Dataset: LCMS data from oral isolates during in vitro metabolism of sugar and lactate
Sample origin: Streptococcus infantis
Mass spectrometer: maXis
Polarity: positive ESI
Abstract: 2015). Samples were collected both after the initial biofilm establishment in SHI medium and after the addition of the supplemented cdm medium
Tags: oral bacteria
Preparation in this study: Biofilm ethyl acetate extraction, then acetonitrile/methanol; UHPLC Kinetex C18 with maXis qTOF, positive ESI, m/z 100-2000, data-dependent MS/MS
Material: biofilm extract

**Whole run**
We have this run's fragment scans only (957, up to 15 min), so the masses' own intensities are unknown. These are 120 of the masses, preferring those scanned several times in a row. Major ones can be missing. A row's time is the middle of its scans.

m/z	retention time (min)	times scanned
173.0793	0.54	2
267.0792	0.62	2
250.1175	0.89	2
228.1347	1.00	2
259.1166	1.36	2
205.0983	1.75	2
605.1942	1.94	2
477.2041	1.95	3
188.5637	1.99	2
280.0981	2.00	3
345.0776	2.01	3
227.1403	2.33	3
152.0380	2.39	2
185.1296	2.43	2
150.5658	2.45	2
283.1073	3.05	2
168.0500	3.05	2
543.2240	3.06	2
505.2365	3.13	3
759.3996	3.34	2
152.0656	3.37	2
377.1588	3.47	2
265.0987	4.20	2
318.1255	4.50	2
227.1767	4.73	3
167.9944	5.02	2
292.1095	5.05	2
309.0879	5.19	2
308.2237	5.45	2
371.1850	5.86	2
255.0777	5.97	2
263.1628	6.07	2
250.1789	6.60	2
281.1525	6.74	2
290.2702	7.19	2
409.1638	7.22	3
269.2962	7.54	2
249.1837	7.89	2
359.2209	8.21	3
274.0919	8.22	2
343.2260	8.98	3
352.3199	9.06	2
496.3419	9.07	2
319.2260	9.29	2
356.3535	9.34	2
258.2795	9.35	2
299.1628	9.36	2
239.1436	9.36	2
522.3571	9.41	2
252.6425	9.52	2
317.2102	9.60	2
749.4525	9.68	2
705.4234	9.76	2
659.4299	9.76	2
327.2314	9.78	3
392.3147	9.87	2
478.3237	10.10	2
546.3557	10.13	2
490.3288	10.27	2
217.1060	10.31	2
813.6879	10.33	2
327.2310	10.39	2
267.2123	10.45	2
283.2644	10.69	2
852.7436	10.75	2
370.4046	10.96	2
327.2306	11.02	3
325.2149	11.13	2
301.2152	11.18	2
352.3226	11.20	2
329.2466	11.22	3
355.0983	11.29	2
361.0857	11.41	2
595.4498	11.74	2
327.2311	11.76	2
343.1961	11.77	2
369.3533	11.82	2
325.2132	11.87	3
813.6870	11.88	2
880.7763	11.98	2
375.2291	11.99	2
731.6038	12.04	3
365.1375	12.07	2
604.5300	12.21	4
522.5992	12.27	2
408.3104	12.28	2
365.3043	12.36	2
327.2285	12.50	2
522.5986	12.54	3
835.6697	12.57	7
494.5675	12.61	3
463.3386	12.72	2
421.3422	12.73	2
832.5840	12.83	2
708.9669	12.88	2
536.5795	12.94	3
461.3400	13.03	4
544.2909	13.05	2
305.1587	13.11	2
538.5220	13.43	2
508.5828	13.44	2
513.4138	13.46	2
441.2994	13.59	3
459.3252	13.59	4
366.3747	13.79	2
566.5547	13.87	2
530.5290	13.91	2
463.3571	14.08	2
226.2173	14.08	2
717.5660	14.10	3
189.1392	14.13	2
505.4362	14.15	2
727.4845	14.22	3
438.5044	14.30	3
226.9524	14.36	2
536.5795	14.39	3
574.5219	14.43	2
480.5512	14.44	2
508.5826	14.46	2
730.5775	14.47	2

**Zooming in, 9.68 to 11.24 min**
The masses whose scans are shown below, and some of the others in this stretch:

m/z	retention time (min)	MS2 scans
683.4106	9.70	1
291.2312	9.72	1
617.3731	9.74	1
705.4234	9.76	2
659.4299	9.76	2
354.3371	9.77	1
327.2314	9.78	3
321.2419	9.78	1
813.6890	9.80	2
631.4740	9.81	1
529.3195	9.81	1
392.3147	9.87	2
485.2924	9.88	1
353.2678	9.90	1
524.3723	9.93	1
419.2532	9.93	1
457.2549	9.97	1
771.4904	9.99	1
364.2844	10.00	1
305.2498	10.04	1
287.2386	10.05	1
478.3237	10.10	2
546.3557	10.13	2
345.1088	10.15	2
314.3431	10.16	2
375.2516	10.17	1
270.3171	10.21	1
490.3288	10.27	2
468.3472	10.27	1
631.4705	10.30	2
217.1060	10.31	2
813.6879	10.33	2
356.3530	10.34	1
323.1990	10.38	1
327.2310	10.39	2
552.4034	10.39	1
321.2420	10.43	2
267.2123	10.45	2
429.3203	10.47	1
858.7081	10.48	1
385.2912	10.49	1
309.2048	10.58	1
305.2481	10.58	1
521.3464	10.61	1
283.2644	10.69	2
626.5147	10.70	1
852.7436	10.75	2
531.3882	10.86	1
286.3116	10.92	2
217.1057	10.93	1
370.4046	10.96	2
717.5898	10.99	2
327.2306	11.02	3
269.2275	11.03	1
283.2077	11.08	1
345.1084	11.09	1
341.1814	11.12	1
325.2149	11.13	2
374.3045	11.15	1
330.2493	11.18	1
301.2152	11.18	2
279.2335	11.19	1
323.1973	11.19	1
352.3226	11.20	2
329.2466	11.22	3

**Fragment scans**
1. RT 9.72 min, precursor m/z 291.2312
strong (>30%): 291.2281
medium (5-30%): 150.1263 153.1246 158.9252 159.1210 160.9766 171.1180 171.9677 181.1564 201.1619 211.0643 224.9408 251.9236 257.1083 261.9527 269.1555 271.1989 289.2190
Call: Ion formula probably C19H31O2+. A better scan would help confirm this.

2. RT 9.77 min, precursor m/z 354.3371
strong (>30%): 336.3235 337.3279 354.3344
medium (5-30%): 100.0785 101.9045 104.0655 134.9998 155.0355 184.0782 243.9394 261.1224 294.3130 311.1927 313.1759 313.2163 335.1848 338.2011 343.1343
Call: Ion formula probably C22H44NO2+.

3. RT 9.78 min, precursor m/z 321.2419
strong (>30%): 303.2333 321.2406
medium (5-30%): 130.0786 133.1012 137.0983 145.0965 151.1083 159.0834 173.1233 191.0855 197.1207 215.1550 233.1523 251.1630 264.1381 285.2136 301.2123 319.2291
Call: Ion formula probably C20H33O3+.

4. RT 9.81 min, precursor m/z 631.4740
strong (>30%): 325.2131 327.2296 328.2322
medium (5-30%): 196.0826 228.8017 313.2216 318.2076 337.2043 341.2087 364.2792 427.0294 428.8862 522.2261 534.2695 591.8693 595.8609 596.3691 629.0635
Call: Ion formula probably C40H64NaO4+. A better scan would help confirm this.

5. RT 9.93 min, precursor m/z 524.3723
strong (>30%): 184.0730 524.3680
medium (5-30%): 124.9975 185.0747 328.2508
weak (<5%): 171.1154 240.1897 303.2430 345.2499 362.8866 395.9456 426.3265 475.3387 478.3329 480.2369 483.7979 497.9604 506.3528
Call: Composition C26H55NO7P+; not identified further. Class: Glycerophospholipids.
Fragment ions:
  171.1154 = C13H15+
  184.0730 = C5H15NO4P+
  524.3680 = precursor

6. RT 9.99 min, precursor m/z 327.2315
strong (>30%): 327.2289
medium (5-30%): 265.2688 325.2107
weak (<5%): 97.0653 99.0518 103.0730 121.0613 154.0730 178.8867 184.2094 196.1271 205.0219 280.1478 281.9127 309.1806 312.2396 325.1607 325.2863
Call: Composition C20H32NaO2+; not identified further. Another ion of the same compound would help confirm this.

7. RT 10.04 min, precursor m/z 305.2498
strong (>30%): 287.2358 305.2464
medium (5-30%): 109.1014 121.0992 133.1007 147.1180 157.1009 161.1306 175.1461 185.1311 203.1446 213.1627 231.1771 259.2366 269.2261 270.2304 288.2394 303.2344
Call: Composition C20H33O2+; not identified further.
Fragment ions:
  109.1014 = C8H13+
  121.0992 = C9H13+
  133.1007 = C10H13+
  147.1180 = C11H15+
  157.1009 = C12H13+
  161.1306 = C12H17+
  175.1461 = C13H19+
  203.1446 = C14H19O+
  269.2261 = C20H29+
  287.2358 = C20H31O+
  305.2464 = precursor

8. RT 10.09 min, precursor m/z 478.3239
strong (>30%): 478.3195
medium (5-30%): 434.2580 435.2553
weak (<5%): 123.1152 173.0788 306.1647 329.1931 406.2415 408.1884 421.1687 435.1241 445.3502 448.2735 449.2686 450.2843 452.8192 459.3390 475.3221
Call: Ion C33H40N3+, likely [M+H]+ of C33H39N3; structure open.

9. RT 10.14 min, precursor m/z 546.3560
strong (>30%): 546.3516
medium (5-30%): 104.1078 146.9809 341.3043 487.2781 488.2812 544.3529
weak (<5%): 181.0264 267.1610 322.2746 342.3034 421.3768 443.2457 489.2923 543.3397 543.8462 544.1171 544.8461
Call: Ion formula probably C26H54NNaO7P+. Class: Glycerophospholipids.
Fragment ions:
  104.1078 = C5H14NO+
  146.9809 = C2H5NaO4P+
  341.3043 = C21H41O3+
  421.3768 = C24H54O3P+
  487.2781 = C23H45NaO7P+
  489.2923 = C23H47NaO7P+
  546.3516 = precursor

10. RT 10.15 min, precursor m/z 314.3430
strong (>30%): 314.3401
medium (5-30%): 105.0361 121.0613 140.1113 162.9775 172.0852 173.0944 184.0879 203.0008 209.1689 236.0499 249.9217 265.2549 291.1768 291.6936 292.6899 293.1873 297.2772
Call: Ion formula probably C20H44NO+. A better scan would help confirm this.

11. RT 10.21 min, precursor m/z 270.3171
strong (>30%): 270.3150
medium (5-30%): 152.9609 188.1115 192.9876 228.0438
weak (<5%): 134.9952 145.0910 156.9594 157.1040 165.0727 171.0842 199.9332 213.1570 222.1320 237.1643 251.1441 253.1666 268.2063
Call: Ion formula probably C18H40N+.

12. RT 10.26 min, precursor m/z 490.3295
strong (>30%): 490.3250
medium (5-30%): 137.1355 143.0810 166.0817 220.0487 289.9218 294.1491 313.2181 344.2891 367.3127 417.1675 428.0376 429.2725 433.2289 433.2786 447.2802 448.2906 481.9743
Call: Composition C23H50NNaO6P+; not identified further. A better scan would help confirm this.

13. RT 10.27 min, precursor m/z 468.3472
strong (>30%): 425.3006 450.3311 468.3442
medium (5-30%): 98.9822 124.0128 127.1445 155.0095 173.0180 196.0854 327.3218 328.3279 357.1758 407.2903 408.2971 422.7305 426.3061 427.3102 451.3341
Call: Likely the lipid LPE O-18:0 (C23H50NO6P, [M+H]+). A better scan would help confirm this.
Fragment ions:
  98.9822 = H4O4P+
  155.0095 = C3H8O5P+
  327.3218 = C21H43O2+
  407.2903 = C21H44O5P+
  425.3006 = C21H46O6P+
  450.3311 = C23H49NO5P+
  468.3442 = precursor

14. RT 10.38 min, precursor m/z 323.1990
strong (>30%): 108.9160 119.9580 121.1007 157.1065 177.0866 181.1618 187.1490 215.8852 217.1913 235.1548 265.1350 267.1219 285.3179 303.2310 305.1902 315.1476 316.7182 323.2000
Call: Tentative formulas, best first: C17H27N2O4+ 0.32.

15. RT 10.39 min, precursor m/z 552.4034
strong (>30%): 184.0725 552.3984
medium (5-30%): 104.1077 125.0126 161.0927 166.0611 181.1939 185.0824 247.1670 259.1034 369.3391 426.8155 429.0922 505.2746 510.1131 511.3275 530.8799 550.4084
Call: Fragments are those of a lysophosphatidylcholine. Mass fits LPC 20:0, C28H58NO7P, as [M+H]+.
Fragment ions:
  104.1077 = C5H14NO+
  166.0611 = C5H13NO3P+
  181.1939 = C13H25+
  184.0725 = C5H15NO4P+
  247.1670 = C16H23O2+
  552.3984 = precursor

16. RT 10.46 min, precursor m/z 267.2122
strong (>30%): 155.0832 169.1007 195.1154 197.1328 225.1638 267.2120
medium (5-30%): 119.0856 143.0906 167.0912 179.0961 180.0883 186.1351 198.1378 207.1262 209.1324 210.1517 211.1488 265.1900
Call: Ion formula probably C20H27+. Much of the strong signal is not assigned to this ion.

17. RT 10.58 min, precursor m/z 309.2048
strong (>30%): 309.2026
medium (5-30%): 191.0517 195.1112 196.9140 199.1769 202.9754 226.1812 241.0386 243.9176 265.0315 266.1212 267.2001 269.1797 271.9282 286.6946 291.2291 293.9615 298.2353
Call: Ion formula probably C16H30NaO4+. A better scan would help confirm this.

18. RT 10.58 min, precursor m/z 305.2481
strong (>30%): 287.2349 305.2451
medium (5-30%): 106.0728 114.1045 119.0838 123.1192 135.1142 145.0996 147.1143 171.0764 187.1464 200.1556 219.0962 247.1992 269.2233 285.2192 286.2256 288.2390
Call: Composition C20H33O2+; not identified further.

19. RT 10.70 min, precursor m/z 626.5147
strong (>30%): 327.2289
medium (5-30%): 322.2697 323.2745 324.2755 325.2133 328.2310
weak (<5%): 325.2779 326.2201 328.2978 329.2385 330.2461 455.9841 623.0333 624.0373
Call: Ion formula probably C40H68NO4+. Another ion of the same compound would help confirm this.
Fragment ions:
  322.2697 = C20H36NO2+
  323.2745 = C24H35+
  325.2133 = C22H29O2+
  327.2289 = C22H31O2+

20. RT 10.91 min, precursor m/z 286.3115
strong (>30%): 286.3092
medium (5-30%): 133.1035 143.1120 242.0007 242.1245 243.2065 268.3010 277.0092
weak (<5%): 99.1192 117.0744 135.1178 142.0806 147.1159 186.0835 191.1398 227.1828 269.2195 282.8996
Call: Ion formula probably C18H40NO+.

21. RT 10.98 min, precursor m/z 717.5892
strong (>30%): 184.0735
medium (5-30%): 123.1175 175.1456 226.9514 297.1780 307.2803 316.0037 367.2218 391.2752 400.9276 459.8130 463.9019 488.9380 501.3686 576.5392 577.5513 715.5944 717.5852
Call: Level 3: SM 35:1;O2 | C40H81N2O6P | [M+H]+.
Fragment ions:
  123.1175 = C9H15+
  175.1456 = C8H19N2O2+
  501.3686 = C28H54O5P+
  717.5852 = precursor

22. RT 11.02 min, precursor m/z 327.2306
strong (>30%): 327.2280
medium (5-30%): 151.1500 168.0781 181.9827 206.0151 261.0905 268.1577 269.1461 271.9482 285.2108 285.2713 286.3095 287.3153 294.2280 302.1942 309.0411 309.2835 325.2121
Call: Ion formula probably C20H32NaO2+. Another ion of the same compound would help confirm this.

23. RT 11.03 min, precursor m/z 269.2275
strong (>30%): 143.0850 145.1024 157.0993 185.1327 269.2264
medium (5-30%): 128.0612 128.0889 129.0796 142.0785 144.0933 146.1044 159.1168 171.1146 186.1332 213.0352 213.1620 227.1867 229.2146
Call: Composition C20H29+; not identified further.
Fragment ions:
  143.0850 = C11H11+
  145.1024 = C11H13+
  157.0993 = C12H13+
  159.1168 = C12H15+
  171.1146 = C13H15+
  185.1327 = C14H17+
  213.1620 = C16H21+
  269.2264 = precursor

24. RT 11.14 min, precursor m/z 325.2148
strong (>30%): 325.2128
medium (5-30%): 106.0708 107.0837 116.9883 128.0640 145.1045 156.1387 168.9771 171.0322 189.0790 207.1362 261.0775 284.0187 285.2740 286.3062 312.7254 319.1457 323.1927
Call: Composition C20H30NaO2+; not identified further. Another ion of the same compound would help confirm this.

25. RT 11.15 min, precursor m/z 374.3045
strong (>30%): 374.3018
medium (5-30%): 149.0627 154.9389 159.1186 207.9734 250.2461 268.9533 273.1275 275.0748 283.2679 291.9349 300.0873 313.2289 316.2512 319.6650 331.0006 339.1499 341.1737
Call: Ion formula probably C22H41NNaO2+. Another ion of the same compound would help confirm this.

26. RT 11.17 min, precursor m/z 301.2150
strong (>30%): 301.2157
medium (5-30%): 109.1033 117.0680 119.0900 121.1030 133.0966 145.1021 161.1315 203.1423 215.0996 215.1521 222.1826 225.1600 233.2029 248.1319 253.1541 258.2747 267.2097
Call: Composition C18H30NaO2+; not identified further. Another ion of the same compound would help confirm this.

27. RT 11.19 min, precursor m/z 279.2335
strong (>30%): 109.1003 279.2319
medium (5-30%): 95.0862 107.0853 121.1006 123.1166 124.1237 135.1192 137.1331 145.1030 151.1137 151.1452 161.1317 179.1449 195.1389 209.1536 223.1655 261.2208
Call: Composition C18H31O2+; not identified further.
Fragment ions:
  95.0862 = C7H11+
  107.0853 = C8H11+
  109.1003 = C8H13+
  121.1006 = C9H13+
  123.1166 = C9H15+
  137.1331 = C10H17+
  161.1317 = C12H17+
  195.1389 = C12H19O2+
  209.1536 = C13H21O2+
  261.2208 = C18H29O+
  279.2319 = precursor

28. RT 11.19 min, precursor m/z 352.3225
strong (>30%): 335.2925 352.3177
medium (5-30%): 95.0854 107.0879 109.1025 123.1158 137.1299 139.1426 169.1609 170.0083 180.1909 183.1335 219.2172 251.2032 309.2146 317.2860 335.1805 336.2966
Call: Ion formula probably C22H42NO2+.
Fragment ions:
  95.0854 = C7H11+
  109.1025 = C8H13+
  123.1158 = C9H15+
  317.2860 = C22H37O+
  335.2925 = C22H39O2+
  352.3177 = precursor

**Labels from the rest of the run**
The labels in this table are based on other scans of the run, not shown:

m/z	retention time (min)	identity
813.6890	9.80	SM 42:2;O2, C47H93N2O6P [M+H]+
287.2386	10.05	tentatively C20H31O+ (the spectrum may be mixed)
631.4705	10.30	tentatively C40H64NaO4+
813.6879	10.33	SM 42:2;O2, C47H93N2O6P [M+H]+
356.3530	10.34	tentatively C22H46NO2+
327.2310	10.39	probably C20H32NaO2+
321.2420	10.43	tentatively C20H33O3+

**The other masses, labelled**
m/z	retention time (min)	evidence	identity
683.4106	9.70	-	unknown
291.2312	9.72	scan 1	tentatively C19H31O2+
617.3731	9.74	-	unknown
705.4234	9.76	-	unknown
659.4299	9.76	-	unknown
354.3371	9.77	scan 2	tentatively C22H44NO2+
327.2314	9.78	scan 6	probably C20H32NaO2+
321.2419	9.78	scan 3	tentatively C20H33O3+
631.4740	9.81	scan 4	tentatively C40H64NaO4+
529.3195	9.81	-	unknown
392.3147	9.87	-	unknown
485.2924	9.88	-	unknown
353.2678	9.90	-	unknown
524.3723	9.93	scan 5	C26H55NO7P+
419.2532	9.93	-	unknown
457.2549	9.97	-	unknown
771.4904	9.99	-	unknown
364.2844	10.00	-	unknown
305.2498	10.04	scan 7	C20H33O2+
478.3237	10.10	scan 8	probably C33H39N3 [M+H]+
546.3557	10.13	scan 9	tentatively C26H54NNaO7P+
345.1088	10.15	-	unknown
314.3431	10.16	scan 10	tentatively C20H44NO+
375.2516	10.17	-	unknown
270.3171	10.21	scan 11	tentatively C18H40N+
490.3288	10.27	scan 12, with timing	probably [M+Na]+ of the molecule that gives 468.3472 (likely LPE O-18:0)
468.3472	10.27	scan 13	likely LPE O-18:0, C23H50NO6P [M+H]+
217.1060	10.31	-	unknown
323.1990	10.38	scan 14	unknown
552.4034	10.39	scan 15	LPC 20:0, C28H58NO7P [M+H]+
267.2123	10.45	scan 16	tentatively C20H27+ (the spectrum may be mixed)
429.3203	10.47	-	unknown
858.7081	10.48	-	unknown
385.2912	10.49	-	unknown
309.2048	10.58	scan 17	tentatively C16H30NaO4+
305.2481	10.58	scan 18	probably C20H33O2+
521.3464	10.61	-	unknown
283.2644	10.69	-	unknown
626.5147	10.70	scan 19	tentatively C40H68NO4+
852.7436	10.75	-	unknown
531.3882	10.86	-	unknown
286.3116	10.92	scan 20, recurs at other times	tentatively C18H40NO+ (perhaps background, or a peak's tail)
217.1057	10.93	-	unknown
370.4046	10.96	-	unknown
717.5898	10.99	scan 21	SM 35:1;O2, C40H81N2O6P [M+H]+
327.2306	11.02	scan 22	tentatively C20H32NaO2+
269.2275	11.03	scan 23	C20H29+
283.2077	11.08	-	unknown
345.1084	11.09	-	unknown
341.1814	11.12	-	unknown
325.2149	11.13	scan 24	probably C20H30NaO2+
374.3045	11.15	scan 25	tentatively C22H41NNaO2+
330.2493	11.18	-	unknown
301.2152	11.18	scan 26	probably C18H30NaO2+
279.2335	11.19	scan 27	C18H31O2+
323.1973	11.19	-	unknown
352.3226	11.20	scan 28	tentatively C22H42NO2+
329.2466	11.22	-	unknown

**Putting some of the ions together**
- At 10.27 min, 2 masses probably come from one molecule, likely LPE O-18:0 (C23H50NO6P): 468.3472 [M+H]+ and 490.3288 [M+Na]+.